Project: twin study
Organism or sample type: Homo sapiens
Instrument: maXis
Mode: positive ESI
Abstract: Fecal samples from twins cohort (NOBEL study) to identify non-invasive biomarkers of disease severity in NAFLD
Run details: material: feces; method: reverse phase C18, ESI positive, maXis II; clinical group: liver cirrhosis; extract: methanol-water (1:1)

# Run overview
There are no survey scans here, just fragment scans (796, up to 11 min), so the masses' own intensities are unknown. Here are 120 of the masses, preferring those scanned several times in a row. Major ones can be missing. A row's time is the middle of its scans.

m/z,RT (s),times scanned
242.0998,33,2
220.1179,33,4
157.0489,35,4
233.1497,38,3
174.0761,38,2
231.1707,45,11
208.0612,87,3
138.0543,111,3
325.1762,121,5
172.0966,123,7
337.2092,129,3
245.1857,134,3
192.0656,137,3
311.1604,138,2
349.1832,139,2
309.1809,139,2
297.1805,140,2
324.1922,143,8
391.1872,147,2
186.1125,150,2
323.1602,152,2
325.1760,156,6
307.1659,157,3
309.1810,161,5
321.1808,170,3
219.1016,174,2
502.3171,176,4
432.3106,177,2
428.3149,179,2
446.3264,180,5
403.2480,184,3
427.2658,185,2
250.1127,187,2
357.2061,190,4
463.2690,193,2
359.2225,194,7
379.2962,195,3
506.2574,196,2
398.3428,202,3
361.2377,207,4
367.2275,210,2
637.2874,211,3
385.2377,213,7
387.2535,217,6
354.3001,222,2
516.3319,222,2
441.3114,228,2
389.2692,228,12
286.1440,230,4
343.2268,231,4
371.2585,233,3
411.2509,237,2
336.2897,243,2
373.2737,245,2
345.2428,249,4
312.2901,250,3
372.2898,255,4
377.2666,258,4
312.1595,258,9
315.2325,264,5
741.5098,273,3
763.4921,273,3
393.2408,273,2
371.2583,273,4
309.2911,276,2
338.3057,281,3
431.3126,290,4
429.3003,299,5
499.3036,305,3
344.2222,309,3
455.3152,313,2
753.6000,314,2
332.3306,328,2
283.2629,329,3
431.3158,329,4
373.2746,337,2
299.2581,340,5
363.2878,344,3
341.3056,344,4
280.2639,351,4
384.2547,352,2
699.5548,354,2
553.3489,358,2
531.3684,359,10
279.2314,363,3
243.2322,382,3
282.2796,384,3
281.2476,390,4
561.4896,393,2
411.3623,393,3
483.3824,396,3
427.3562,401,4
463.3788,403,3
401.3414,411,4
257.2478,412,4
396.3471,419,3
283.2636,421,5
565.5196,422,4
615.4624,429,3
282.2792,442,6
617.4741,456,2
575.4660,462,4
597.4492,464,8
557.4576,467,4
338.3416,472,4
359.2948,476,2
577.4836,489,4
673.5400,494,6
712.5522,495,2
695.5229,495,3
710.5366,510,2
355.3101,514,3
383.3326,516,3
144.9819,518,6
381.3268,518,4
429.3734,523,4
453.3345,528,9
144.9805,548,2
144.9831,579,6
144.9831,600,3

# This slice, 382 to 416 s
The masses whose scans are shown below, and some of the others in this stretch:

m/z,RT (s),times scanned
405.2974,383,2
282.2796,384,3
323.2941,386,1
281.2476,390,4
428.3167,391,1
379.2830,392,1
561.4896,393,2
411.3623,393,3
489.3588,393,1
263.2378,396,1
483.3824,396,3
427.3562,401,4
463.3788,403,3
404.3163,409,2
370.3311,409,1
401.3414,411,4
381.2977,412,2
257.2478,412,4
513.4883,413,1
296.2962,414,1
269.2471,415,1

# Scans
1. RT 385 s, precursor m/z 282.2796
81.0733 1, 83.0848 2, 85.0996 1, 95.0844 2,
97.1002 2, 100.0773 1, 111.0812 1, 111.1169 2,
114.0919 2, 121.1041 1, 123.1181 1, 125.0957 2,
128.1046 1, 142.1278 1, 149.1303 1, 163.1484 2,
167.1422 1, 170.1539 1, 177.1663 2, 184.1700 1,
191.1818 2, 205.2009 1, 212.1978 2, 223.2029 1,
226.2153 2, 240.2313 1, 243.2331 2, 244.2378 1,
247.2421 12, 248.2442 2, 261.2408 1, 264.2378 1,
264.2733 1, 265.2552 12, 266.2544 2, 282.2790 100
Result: Probably FA 18:1 amide, C18H35NO, as [M+H]+.

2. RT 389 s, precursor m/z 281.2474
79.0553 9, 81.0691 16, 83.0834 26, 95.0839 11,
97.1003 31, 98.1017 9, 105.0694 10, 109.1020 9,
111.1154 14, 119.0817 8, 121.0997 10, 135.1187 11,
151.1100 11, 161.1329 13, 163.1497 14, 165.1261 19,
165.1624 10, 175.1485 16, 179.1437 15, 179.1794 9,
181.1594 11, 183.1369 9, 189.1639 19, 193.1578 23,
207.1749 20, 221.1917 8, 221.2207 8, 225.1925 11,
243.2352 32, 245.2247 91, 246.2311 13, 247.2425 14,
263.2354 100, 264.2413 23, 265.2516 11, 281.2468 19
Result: Likely formula C18H32O2 ([M+H]+, ion C18H33O2+). (p = 0.80). Likely class: Fatty Acyls.
Assigned peaks: 281.2468 precursor | 263.2354 C18H31O+ (loss of H2O) | 245.2247 C18H29+ (loss of 2 H2O) | 207.1749 C14H23O+ (loss of C4H10O) | 193.1578 C13H21O+ (loss of C5H12O) | 183.1369 C11H19O2+ (loss of C7H14) | 179.1794 C13H23+ (loss of C5H10O2) | 165.1624 C12H21+ (loss of C6H12O2) | 165.1261 C11H17O+ (loss of C7H16O) | 121.0997 C9H13+ (loss of C9H20O2) | 105.0694 C8H9+ | 97.1003 C7H13+ (loss of C11H20O2) | 81.0691 C6H9+

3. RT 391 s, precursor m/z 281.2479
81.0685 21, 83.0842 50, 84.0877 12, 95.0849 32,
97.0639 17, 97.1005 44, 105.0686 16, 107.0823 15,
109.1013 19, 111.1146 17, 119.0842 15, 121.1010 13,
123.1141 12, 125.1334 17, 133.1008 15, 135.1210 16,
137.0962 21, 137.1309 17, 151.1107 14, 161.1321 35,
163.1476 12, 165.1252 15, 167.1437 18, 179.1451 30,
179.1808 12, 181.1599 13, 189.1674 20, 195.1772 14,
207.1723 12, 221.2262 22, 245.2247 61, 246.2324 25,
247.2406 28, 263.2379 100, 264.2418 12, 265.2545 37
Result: Likely formula C18H32O2 ([M+H]+, ion C18H33O2+).

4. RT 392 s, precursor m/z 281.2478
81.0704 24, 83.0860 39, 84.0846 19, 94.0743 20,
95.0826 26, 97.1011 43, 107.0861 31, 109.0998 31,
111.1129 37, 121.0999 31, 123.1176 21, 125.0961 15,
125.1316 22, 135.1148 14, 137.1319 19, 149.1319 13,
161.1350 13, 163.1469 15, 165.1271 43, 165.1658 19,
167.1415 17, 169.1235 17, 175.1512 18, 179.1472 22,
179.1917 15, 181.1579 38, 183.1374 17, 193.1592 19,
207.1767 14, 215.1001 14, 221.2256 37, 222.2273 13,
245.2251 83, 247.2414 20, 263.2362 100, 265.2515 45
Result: Likely formula C18H32O2 ([M+H]+, ion C18H33O2+). (p = 0.85).
Assigned peaks: 263.2362 C18H31O+ (loss of H2O) | 245.2251 C18H29+ (loss of 2 H2O) | 221.2256 C16H29+ (loss of C2H4O2) | 193.1592 C13H21O+ (loss of C5H12O) | 183.1374 C11H19O2+ (loss of C7H14) | 181.1579 C12H21O+ (loss of C6H12O) | 167.1415 C11H19O+ (loss of C7H14O) | 165.1271 C11H17O+ (loss of C7H16O) | 163.1469 C12H19+ (loss of C6H14O2) | 149.1319 C11H17+ (loss of C7H16O2) | 137.1319 C10H17+ (loss of C8H16O2) | 125.1316 C9H17+ (loss of C9H16O2) | 125.0961 C8H13O+ (loss of C10H20O) | 121.0999 C9H13+ (loss of C9H20O2) | 109.0998 C8H13+ (loss of C10H20O2) | 107.0861 C8H11+ (loss of C10H22O2) | 97.1011 C7H13+ (loss of C11H20O2) | 83.0860 C6H11+ (loss of C12H22O2) | 81.0704 C6H9+

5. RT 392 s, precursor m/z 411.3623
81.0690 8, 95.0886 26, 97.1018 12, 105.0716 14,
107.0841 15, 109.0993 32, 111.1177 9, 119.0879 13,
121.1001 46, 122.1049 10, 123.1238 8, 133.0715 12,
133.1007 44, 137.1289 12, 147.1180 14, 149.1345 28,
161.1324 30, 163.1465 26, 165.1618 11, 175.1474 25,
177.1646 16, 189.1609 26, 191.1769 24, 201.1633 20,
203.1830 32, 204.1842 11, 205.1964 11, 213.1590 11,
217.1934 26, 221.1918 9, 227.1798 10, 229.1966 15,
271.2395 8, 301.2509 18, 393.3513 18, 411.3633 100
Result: The ion is C29H47O+. A better scan would help confirm this.

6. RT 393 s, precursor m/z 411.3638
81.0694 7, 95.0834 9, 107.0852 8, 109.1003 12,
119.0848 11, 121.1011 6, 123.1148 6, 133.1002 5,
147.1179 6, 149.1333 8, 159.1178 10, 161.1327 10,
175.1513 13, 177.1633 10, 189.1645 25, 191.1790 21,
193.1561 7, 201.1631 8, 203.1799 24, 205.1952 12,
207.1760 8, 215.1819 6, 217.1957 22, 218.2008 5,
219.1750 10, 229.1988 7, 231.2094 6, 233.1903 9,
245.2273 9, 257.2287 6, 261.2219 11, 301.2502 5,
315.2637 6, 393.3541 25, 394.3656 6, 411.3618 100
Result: Likely formula C29H46O ([M+H]+, ion C29H47O+).

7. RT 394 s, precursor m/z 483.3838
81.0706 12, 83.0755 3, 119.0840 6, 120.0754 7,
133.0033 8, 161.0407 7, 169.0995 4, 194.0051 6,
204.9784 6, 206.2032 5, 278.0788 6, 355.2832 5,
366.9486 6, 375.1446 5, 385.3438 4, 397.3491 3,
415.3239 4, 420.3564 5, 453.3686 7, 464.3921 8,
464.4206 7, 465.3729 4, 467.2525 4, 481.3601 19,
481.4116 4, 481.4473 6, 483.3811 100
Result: Tentative composition C32H51O3+.

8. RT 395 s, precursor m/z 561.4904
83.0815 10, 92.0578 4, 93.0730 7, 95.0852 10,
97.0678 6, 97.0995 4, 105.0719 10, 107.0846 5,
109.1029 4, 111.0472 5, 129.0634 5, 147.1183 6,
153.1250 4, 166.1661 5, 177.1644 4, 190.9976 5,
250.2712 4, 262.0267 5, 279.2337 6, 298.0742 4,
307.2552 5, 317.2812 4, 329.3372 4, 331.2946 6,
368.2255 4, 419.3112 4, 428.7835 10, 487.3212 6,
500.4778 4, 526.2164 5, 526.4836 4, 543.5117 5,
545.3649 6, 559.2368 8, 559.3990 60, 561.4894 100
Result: Tentative composition C36H65O4+. A better scan would help confirm this.

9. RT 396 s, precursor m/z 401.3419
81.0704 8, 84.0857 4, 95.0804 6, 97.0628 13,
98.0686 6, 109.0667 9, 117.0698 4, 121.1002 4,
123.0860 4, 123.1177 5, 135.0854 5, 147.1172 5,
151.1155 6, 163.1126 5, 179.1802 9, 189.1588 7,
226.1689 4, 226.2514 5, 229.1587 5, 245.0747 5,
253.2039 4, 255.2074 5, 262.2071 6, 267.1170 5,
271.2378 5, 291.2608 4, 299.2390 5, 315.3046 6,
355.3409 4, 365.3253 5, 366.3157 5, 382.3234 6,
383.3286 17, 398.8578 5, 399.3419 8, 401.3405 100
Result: Tentative composition C27H45O2+. A better scan would help confirm this.

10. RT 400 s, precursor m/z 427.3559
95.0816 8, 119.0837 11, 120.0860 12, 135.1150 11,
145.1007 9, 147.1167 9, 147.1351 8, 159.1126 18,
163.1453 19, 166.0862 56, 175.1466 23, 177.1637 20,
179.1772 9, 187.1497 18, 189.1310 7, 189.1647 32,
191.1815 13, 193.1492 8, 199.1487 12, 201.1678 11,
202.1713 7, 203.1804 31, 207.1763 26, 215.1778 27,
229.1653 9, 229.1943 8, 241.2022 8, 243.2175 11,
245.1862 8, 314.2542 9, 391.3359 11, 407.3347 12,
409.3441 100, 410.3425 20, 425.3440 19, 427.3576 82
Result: The ion is C29H47O2+. A better scan would help confirm this.

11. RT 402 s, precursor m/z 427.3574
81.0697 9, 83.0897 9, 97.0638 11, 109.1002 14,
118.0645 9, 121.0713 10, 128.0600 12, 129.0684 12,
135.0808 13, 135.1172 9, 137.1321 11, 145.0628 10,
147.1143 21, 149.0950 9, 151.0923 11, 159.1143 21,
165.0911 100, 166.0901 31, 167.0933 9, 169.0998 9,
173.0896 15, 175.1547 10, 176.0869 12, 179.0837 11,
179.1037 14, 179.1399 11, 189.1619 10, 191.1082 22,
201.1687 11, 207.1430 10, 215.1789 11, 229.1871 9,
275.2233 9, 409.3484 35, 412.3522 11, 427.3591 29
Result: The ion is C29H47O2+.

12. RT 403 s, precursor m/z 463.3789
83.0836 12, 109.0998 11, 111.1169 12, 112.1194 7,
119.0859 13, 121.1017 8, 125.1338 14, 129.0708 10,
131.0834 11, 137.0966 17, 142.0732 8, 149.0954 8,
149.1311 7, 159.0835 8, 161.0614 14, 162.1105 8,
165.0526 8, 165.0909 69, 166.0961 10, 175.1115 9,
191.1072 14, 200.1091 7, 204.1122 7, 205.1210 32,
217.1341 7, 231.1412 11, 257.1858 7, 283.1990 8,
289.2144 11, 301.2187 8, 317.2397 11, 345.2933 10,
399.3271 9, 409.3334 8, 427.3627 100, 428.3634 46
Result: Tentative composition C29H51O4+. (p = 0.56).
Assigned peaks: 289.2144 C19H29O2+ (loss of C10H22O2) | 205.1210 C13H17O2+ | 191.1072 C12H15O2+ | 175.1115 C12H15O+ | 165.0909 C10H13O2+ | 149.1311 C11H17+ | 149.0954 C10H13O+ | 137.0966 C9H13O+ | 121.1017 C9H13+ | 119.0859 C9H11+ | 111.1169 C8H15+ | 109.0998 C8H13+

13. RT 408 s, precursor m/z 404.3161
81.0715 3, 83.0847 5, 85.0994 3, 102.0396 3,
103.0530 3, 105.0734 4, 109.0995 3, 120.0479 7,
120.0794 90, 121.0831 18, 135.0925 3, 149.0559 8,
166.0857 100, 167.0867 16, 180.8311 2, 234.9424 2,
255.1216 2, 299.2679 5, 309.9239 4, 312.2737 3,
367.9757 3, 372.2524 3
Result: Likely Phe-C16:0, CCCCCCCCCCCCCCCC(=O)NC(Cc1ccccc1)C(=O)O or a close isomer (C25H41NO3, [M+H]+). (p = 0.76). Likely class: Carboxylic acids and derivatives. A better scan would help confirm this.
Assigned peaks: 166.0857 C9H12NO2+ | 120.0794 C8H10N+ | 83.0847 C6H11+

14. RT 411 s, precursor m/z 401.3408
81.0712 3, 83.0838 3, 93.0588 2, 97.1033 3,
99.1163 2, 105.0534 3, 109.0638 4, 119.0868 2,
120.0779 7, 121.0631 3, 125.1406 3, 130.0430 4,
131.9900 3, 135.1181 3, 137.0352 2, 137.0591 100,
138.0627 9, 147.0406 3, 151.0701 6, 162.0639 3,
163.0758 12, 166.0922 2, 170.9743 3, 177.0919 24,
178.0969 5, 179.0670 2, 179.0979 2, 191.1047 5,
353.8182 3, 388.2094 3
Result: Likely formula C27H44O2 ([M+H]+, ion C27H45O2+). A better scan would help confirm this. (p = 0.73).
Assigned peaks: 191.1047 C12H15O2+ | 163.0758 C10H11O2+ | 137.0591 C8H9O2+ | 109.0638 C7H9O+
Chance of each structure for C27H44O2 [M+H]+: CC(=CCCC(C)CCCC1(C)CCc2cc(O)cc(C)c2O1)CCCC(C)C: 0.16 | 2,8-dimethyl-2-(4,8,12-trimethyltridecyl)chromen-6-ol, Cc1cc(O)cc2c1OC(C)(CCCC(C)CCCC(C)CCCC(C)C)C=C2: 0.16 | CC(=CCCC1(C)CCc2cc(O)cc(C)c2O1)CCCC(C)CCCC(C)C: 0.08 | CC(C)=CCCC(C)CCCC(C)CCCC1(C)CCc2cc(O)cc(C)c2O1: 0.05 | 2,8-dimethyl-2-(2,8,12-trimethyltridecyl)chromen-6-ol, Cc1cc(O)cc2c1OC(C)(CC(C)CCCCCC(C)CCCC(C)C)C=C2: 0.04 | something else: 0.51

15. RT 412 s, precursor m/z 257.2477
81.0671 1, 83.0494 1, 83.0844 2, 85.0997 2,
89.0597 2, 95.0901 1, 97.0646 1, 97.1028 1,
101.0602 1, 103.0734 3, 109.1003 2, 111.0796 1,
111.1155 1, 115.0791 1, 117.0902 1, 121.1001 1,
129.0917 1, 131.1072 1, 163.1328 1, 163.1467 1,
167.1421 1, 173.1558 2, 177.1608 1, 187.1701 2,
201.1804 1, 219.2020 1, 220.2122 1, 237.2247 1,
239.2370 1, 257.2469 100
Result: Likely formula C16H32O2 ([M+H]+, ion C16H33O2+).

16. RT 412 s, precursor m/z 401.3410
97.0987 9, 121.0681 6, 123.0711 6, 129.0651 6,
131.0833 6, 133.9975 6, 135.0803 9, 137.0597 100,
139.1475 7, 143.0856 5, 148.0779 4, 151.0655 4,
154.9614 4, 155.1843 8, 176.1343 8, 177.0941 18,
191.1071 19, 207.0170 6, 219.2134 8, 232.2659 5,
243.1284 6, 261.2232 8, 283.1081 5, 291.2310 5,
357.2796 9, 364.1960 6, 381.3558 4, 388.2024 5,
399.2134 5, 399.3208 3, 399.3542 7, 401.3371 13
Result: Likely formula C27H44O2 ([M+H]+, ion C27H45O2+). (p = 0.79).
Assigned peaks: 401.3371 precursor | 357.2796 C24H37O2+ (loss of C3H8) | 291.2310 C19H31O2+ (loss of C8H14) | 191.1071 C12H15O2+ | 143.0856 C11H11+ | 139.1475 C10H19+ | 137.0597 C8H9O2+ | 135.0803 C9H11O+
Chance of each structure for C27H44O2 [M+H]+: CC(=CCCC(C)CCCC1(C)CCc2cc(O)cc(C)c2O1)CCCC(C)C: 0.20 | 2,8-dimethyl-2-(4,8,12-trimethyltridecyl)chromen-6-ol, Cc1cc(O)cc2c1OC(C)(CCCC(C)CCCC(C)CCCC(C)C)C=C2: 0.19 | CC(=CCCC1(C)CCc2cc(O)cc(C)c2O1)CCCC(C)CCCC(C)C: 0.10 | CC(C)=CCCC(C)CCCC(C)CCCC1(C)CCc2cc(O)cc(C)c2O1: 0.06 | 2,8-dimethyl-2-(2,8,12-trimethyltridecyl)chromen-6-ol, Cc1cc(O)cc2c1OC(C)(CC(C)CCCCCC(C)CCCC(C)C)C=C2: 0.05 | something else: 0.40

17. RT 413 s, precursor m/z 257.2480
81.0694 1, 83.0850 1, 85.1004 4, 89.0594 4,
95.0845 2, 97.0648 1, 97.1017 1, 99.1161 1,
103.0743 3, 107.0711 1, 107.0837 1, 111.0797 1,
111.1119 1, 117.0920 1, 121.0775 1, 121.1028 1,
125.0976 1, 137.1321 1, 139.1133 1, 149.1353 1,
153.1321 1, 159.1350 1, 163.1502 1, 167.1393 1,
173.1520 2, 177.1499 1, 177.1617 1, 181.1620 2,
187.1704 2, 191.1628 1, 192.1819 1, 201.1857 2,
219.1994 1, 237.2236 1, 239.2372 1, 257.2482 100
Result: Likely Palmitic acid, CCCCCCCCCCCCCCCC(=O)O or a close isomer (C16H32O2, [M+H]+).

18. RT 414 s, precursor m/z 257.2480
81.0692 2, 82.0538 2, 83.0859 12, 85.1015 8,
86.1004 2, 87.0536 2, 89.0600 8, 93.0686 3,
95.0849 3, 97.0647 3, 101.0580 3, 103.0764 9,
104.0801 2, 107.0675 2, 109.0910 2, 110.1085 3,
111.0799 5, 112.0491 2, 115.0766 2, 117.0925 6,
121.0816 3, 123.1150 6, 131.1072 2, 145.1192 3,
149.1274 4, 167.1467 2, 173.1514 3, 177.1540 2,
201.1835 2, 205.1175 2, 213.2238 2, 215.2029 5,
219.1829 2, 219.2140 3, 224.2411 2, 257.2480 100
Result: Tentative composition C16H33O2+. A better scan would help confirm this.

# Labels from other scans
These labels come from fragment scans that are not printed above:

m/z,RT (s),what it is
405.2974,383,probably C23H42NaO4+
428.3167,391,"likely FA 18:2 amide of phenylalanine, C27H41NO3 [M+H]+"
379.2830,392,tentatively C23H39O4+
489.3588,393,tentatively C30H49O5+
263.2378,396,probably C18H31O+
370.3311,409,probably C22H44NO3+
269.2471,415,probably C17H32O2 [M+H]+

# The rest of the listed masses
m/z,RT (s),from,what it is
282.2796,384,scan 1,"likely FA 18:1 amide, C18H35NO [M+H]+, usually a lab contaminant"
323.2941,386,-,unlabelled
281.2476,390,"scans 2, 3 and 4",probably C18H32O2 [M+H]+
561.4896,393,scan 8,tentatively C36H65O4+
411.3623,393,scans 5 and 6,probably C29H46O [M+H]+
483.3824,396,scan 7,tentatively C32H51O3+
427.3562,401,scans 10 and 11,probably C29H47O2+
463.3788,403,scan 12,tentatively C29H51O4+
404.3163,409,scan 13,"likely Phe-C16:0 or an isomer, C25H41NO3 [M+H]+"
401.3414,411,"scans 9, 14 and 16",probably C27H44O2 [M+H]+
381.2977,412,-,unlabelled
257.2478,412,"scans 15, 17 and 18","likely Palmitic acid or an isomer, C16H32O2 [M+H]+"
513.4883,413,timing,probably [2M+H]+ of the molecule that gives 257.2478 (likely Palmitic acid or an isomer)
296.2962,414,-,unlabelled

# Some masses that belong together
- At 412 s, 2 masses probably come from one molecule, likely Palmitic acid or an isomer (C16H32O2): 257.2478 [M+H]+ and 513.4883 [2M+H]+.